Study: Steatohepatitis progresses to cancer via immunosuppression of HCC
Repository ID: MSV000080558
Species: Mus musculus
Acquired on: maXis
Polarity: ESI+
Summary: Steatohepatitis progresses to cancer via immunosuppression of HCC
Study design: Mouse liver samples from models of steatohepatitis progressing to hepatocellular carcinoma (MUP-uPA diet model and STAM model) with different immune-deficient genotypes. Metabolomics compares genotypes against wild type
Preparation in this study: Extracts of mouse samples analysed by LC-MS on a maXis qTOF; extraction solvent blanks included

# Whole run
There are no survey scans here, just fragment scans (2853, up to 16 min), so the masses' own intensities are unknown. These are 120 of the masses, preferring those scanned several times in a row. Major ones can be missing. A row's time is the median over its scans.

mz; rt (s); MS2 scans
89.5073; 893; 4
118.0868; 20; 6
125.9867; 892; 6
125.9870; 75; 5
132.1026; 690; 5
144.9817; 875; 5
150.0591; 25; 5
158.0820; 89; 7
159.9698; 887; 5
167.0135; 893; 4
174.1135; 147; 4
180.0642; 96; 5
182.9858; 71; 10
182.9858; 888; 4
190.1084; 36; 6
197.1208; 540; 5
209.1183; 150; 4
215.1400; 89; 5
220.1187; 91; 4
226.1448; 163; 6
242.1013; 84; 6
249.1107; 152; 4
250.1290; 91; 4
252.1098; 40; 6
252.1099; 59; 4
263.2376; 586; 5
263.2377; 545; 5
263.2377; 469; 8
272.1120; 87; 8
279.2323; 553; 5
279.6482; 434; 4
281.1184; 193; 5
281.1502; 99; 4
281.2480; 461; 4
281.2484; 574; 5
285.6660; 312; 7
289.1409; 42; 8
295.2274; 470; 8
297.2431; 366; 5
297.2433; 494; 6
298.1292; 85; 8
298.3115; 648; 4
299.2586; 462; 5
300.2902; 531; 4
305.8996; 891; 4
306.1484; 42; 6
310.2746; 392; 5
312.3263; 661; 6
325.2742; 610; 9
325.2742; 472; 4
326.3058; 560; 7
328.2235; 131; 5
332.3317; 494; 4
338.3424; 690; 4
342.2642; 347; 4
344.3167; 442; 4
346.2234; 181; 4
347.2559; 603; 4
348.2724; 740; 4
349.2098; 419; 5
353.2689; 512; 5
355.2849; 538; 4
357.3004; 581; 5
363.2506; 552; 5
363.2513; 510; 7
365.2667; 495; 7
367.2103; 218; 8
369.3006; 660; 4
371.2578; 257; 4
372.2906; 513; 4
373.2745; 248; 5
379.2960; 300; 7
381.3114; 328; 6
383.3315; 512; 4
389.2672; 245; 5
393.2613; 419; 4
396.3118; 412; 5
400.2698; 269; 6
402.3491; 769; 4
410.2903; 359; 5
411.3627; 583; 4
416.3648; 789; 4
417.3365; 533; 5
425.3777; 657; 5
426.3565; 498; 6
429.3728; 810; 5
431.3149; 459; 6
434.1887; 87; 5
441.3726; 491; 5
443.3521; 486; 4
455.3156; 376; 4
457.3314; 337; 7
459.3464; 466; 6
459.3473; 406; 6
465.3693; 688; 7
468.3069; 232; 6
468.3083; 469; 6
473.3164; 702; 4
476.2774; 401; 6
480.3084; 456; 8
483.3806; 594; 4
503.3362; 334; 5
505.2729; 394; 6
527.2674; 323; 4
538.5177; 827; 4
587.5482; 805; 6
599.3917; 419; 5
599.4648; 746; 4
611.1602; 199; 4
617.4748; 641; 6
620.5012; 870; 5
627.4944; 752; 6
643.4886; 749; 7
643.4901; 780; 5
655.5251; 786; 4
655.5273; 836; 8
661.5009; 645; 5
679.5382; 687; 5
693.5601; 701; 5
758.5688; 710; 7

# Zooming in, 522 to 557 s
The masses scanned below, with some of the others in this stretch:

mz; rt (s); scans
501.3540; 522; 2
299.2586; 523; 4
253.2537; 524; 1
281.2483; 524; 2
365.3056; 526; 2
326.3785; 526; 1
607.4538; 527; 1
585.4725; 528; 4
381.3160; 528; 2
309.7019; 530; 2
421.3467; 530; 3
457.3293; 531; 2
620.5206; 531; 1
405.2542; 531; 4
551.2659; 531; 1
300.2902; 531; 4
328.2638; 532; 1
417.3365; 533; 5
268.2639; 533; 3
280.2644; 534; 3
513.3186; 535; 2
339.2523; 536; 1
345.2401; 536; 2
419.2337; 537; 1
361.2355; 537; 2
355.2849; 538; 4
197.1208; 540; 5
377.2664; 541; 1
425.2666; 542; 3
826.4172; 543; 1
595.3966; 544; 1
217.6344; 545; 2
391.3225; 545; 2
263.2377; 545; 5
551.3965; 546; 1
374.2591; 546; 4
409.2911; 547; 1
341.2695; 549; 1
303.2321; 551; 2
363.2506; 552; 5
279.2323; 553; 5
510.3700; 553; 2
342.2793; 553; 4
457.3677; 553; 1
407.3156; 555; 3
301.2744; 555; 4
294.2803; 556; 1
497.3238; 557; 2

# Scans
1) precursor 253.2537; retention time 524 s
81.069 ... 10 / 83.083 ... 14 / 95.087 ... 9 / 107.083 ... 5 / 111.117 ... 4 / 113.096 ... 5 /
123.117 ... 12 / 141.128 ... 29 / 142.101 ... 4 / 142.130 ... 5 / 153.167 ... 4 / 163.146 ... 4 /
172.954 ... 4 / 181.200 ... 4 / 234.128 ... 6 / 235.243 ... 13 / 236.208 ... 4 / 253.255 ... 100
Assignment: Best ion formula, uncertain: C17H33O+.

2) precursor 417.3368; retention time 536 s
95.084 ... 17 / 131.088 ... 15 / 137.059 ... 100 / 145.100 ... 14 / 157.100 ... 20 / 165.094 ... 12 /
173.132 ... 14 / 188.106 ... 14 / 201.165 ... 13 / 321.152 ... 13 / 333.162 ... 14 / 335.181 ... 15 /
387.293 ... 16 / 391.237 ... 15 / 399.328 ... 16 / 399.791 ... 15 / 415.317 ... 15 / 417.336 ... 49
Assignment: The ion is C27H45O3+.

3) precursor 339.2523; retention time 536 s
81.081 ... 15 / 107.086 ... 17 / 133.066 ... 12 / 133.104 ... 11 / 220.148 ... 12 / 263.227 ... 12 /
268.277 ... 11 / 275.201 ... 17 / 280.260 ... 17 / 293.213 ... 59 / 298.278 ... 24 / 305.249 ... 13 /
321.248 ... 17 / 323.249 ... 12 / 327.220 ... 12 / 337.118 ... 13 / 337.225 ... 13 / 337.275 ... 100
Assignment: Best ion formula, uncertain: C20H35O4+. Some main peaks are unassigned, so the spectrum may be mixed.

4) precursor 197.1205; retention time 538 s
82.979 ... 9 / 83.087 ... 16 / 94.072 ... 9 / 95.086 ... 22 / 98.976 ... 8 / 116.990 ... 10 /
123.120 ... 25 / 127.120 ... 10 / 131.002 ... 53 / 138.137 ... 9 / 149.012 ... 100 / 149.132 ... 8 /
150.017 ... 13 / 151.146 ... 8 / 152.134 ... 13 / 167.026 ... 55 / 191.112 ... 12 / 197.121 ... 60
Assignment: Precursor loses C2H2O3 to 123.120.

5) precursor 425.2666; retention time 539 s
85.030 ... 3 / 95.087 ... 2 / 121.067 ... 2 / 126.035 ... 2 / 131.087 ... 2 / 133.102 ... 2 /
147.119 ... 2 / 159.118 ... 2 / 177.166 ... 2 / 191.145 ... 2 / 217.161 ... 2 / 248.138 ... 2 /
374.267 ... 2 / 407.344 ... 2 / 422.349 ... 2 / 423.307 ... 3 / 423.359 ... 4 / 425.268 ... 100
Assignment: Best ion formula, uncertain: C25H38NaO4+. Another ion of the same compound would help confirm this.

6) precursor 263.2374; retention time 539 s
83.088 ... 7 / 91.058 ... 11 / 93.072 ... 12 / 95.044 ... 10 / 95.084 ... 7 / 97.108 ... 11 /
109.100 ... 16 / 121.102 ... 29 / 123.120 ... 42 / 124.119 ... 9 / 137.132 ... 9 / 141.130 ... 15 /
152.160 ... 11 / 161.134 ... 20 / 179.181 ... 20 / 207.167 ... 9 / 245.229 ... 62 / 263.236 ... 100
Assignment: Fragments with one fitting formula: 137.132 C10H17+, 121.102 C9H13+.

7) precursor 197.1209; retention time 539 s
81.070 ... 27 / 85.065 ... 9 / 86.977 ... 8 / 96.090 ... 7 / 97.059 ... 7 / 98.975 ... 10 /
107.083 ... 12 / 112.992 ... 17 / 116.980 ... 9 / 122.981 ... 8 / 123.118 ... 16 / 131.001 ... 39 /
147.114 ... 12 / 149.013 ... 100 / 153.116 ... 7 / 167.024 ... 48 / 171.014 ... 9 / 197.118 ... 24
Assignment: Unknown.

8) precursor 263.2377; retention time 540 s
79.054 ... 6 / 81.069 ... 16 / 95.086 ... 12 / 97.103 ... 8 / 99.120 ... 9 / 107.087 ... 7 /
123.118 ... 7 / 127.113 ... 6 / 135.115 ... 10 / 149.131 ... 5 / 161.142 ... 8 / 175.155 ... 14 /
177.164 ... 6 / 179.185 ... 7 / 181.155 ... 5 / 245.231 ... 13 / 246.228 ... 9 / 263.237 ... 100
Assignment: The ion is C18H31O+. May be an in-source fragment.

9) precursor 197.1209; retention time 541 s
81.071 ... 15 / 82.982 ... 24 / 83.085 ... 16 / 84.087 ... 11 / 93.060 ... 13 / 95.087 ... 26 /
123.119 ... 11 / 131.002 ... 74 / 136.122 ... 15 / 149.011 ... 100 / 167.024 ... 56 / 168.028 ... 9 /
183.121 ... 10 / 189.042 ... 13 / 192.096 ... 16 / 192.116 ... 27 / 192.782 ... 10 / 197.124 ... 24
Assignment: Unknown.

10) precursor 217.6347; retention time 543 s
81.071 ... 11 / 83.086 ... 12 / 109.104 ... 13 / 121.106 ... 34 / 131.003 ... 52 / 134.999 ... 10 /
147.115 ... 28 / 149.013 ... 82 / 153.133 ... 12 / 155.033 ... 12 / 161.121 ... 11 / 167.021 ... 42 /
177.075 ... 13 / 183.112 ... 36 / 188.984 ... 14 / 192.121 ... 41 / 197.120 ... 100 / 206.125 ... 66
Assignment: Not annotated.

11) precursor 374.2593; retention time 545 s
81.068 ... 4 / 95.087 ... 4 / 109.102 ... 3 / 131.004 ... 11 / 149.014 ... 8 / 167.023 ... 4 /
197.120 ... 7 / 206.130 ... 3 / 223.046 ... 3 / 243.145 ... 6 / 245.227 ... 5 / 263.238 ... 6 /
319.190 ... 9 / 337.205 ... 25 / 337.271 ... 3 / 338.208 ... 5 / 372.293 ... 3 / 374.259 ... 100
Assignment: Fragments with one fitting formula: 109.102 C8H13+, 95.087 C7H11+.

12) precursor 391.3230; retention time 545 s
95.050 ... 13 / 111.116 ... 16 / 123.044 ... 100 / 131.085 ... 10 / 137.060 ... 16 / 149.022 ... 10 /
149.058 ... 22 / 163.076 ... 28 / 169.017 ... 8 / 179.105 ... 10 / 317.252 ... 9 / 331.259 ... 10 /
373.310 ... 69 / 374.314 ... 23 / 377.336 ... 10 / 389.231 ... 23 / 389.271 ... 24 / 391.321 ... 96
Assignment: The ion is C25H43O3+. This scan alone may not settle the call.
Peak formulas, by exact mass: m/z 391.321 C25H43O3+ (precursor); m/z 373.310 C25H41O2+ loss of H2O; m/z 163.076 C10H11O2+; m/z 137.060 C8H9O2+; m/z 131.085 C10H11+; m/z 123.044 C7H7O2+; m/z 111.116 C8H15+; m/z 95.050 C6H7O+

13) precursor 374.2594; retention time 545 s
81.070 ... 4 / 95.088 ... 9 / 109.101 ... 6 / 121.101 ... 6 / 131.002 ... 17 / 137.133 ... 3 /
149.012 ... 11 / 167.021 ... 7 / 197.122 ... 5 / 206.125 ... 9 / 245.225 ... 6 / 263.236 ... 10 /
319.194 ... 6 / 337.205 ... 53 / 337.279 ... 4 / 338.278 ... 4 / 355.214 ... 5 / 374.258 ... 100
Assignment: Fragments with one fitting formula: 137.133 C10H17+, 121.101 C9H13+, 109.101 C8H13+, 81.070 C6H9+.

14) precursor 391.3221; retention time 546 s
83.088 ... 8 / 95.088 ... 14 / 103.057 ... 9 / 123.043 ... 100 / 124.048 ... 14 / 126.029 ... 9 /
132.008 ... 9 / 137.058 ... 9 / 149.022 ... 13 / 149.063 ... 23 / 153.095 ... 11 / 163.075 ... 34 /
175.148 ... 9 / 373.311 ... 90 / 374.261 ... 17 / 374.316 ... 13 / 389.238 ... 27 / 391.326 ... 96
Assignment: Precursor loses H2O to 373.311.

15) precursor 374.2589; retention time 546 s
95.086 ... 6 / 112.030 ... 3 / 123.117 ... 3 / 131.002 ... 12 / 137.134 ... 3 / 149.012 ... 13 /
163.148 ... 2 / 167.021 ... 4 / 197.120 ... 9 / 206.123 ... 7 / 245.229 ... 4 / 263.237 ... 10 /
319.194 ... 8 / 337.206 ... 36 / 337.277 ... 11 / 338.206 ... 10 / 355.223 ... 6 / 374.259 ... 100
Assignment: Fragments with one fitting formula: 163.148 C12H19+, 123.117 C9H15+, 95.086 C7H11+.

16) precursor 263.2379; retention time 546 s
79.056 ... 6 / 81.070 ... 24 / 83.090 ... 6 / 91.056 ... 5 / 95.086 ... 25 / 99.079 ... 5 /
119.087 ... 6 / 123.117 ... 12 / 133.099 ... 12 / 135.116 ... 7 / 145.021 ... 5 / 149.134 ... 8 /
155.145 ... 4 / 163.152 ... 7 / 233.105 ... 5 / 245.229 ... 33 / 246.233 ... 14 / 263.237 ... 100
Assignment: The ion is C18H31O+. This scan alone may not settle the call.

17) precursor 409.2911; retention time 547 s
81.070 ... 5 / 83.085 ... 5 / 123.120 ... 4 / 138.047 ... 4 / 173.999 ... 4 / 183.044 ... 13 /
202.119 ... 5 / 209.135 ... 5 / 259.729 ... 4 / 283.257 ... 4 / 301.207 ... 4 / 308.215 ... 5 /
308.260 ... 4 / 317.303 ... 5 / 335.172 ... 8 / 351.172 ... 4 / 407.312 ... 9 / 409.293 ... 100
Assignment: Fragments with one fitting formula: 83.085 C6H11+, 81.070 C6H9+.

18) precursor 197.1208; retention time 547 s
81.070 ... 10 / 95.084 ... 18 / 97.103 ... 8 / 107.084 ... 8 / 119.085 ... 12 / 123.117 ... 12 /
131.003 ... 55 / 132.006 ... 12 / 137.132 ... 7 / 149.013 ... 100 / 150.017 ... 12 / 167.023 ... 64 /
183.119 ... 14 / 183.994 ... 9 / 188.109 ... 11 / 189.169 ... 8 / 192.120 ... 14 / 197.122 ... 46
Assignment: Unknown.

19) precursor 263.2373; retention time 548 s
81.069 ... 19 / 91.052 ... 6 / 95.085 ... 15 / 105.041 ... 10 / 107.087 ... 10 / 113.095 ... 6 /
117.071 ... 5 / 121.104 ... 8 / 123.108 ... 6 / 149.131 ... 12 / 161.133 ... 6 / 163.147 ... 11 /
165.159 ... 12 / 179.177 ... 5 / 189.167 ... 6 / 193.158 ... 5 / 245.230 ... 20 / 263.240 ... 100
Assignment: Fragments with one fitting formula: 161.133 C12H17+, 95.085 C7H11+.

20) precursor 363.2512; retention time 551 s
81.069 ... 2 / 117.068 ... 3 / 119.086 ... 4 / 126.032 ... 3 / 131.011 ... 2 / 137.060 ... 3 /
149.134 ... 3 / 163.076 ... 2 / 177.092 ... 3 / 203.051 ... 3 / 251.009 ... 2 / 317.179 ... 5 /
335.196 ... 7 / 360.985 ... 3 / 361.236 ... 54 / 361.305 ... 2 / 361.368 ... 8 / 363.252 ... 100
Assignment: Best ion formula, uncertain: C20H36NaO4+. This scan alone may not settle the call.

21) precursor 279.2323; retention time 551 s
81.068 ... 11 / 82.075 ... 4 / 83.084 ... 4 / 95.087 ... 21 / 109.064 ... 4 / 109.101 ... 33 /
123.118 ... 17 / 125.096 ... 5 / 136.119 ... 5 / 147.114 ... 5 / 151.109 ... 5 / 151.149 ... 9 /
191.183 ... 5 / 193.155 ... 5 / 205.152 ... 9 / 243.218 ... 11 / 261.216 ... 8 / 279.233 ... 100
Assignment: The ion is C18H31O2+.

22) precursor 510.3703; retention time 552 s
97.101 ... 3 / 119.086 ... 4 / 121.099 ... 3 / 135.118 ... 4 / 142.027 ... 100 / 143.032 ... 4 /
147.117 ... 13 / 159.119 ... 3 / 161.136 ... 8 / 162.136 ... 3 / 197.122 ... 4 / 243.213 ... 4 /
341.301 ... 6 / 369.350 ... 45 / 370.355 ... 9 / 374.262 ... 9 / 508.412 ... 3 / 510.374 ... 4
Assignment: Tentatively CC(C)CCCC(C)C1CCC2C3CC=C4CC(OP(=O)(O)OCCN)CCC4(C)C3CCC12C or a related isomer (C29H52NO4P, [M+H]+). This scan alone may not settle the call.
Peak formulas, by exact mass: m/z 510.374 C29H53NO4P+ (precursor); m/z 147.117 C11H15+; m/z 142.027 C2H9NO4P+; m/z 135.118 C10H15+
Ranked candidates: 11% CC(C)CCCC(C)C1CCC2C3CC=C4CC(OP(=O)(O)OCCN)CCC4(C)C3CCC12C as [M+H]+; 5% CC(C)CCCC(C)C1CCC2C3CC=C4CC(OP5(=O)OCCO5)CCC4(C)C3CCC12C as [M+NH4]+; 84% not listed

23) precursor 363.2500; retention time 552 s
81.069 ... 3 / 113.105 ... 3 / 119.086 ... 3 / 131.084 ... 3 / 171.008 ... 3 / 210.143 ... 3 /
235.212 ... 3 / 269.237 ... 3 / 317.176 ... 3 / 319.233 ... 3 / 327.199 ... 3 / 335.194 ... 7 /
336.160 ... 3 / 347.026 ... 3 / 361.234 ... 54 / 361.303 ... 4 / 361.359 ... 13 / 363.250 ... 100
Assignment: Best ion formula, uncertain: C20H36NaO4+. This scan alone may not settle the call.

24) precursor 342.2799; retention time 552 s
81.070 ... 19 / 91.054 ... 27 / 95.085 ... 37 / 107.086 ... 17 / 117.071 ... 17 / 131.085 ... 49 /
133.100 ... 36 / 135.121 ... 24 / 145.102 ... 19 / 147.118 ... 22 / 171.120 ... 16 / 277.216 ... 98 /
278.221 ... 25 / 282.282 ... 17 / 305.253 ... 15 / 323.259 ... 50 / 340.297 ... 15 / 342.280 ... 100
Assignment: Best ion formula, uncertain: C23H36NO+. This scan alone may not settle the call.

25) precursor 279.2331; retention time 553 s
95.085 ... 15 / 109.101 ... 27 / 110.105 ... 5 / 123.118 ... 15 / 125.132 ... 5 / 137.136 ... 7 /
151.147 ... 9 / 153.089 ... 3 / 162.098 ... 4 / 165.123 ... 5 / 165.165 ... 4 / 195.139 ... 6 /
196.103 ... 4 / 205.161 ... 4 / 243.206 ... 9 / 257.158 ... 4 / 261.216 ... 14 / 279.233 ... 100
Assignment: The ion is C18H31O2+.

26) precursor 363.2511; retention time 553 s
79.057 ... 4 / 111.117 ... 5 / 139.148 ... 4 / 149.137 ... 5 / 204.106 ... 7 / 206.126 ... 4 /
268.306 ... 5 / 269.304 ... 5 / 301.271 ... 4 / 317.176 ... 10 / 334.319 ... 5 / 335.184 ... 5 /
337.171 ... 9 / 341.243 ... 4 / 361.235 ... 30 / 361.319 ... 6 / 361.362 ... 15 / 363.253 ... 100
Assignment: Best ion formula, uncertain: C20H36NaO4+. This scan alone may not settle the call.

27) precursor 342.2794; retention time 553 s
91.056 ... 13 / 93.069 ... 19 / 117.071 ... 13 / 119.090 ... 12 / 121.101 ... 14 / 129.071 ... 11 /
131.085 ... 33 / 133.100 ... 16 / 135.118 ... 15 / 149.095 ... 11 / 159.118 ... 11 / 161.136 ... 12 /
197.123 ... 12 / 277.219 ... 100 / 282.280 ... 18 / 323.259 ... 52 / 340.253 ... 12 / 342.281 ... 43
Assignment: Best ion formula, uncertain: C23H36NO+. This scan alone may not settle the call.

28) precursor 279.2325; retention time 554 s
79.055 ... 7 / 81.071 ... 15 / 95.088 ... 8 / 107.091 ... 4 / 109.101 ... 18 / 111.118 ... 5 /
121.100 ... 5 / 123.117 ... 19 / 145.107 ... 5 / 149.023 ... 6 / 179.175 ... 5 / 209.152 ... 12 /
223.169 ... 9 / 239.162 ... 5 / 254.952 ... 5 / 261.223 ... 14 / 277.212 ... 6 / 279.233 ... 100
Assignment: The ion is C18H31O2+.

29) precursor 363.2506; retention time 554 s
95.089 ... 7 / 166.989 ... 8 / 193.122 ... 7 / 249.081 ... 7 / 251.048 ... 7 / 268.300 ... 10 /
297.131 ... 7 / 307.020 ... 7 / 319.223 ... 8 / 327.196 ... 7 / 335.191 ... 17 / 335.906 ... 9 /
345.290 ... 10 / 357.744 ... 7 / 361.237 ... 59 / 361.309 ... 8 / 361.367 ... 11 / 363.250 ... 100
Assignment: Best ion formula, uncertain: C20H36NaO4+. This scan alone may not settle the call.

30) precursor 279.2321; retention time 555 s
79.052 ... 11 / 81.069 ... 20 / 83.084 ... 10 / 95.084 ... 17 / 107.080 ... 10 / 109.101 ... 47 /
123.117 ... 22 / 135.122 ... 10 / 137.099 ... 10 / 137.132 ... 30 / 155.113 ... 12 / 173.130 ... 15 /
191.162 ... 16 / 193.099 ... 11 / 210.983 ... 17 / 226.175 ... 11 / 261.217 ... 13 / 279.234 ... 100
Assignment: The ion is C18H31O2+.

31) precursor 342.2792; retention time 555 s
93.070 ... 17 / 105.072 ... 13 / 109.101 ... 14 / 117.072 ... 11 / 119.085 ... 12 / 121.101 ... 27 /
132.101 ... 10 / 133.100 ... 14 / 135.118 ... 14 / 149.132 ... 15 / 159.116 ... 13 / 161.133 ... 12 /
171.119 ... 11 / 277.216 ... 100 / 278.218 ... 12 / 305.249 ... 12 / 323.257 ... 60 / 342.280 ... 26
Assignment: Best ion formula, uncertain: C23H36NO+. This scan alone may not settle the call. Some main peaks are unassigned, so the spectrum may be mixed.

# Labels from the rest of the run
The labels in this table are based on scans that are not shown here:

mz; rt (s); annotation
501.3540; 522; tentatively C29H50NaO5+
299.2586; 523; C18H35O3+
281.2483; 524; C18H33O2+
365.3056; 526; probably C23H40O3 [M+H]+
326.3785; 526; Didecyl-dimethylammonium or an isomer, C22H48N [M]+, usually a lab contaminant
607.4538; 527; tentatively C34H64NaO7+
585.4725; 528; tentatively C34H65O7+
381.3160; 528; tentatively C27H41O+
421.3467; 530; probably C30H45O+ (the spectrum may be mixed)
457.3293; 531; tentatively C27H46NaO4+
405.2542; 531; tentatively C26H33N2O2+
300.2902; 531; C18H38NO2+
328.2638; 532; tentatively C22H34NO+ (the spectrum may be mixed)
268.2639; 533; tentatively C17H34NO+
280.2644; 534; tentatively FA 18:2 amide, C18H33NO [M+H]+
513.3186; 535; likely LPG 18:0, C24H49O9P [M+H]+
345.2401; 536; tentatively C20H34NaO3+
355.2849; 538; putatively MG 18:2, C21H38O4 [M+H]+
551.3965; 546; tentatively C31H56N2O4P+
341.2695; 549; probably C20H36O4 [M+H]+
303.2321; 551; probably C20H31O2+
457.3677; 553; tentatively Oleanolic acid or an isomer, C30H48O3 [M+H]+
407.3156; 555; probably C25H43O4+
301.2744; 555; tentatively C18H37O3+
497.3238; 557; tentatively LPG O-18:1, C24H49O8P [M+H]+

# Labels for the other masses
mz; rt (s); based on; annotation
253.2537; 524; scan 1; tentatively C17H33O+
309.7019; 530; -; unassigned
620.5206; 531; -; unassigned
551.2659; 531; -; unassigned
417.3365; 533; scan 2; probably C27H45O3+
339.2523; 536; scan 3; tentatively C20H35O4+ (the spectrum may be mixed)
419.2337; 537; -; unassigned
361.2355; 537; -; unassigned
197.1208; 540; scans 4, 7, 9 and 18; unassigned
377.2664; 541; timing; probably [M+Na]+ of the molecule that gives 355.2849 (putatively MG 18:2)
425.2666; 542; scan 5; tentatively C25H38NaO4+
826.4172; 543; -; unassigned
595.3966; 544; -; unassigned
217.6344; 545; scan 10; unassigned
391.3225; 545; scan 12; probably C25H43O3+
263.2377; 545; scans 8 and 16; probably C18H31O+
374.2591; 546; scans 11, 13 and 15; unassigned
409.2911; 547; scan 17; unassigned
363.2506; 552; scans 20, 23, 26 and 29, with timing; probably [M+Na]+ of the molecule that gives 341.2695 (C20H36O4)
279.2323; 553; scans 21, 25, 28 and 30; probably C18H31O2+
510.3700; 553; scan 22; tentatively CC(C)CCCC(C)C1CCC2C3CC=C4CC(OP(=O)(O)OCCN)CCC4(C)C3CCC12C or an isomer, C29H52NO4P [M+H]+
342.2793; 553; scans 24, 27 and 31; tentatively C23H36NO+
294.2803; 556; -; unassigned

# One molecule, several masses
- At 538 s, 2 masses probably come from one molecule, putatively MG 18:2 (C21H38O4): 355.2849 [M+H]+ and 377.2664 [M+Na]+.
- At 549 s, 2 masses probably come from one molecule, C20H36O4: 341.2695 [M+H]+ and 363.2506 [M+Na]+.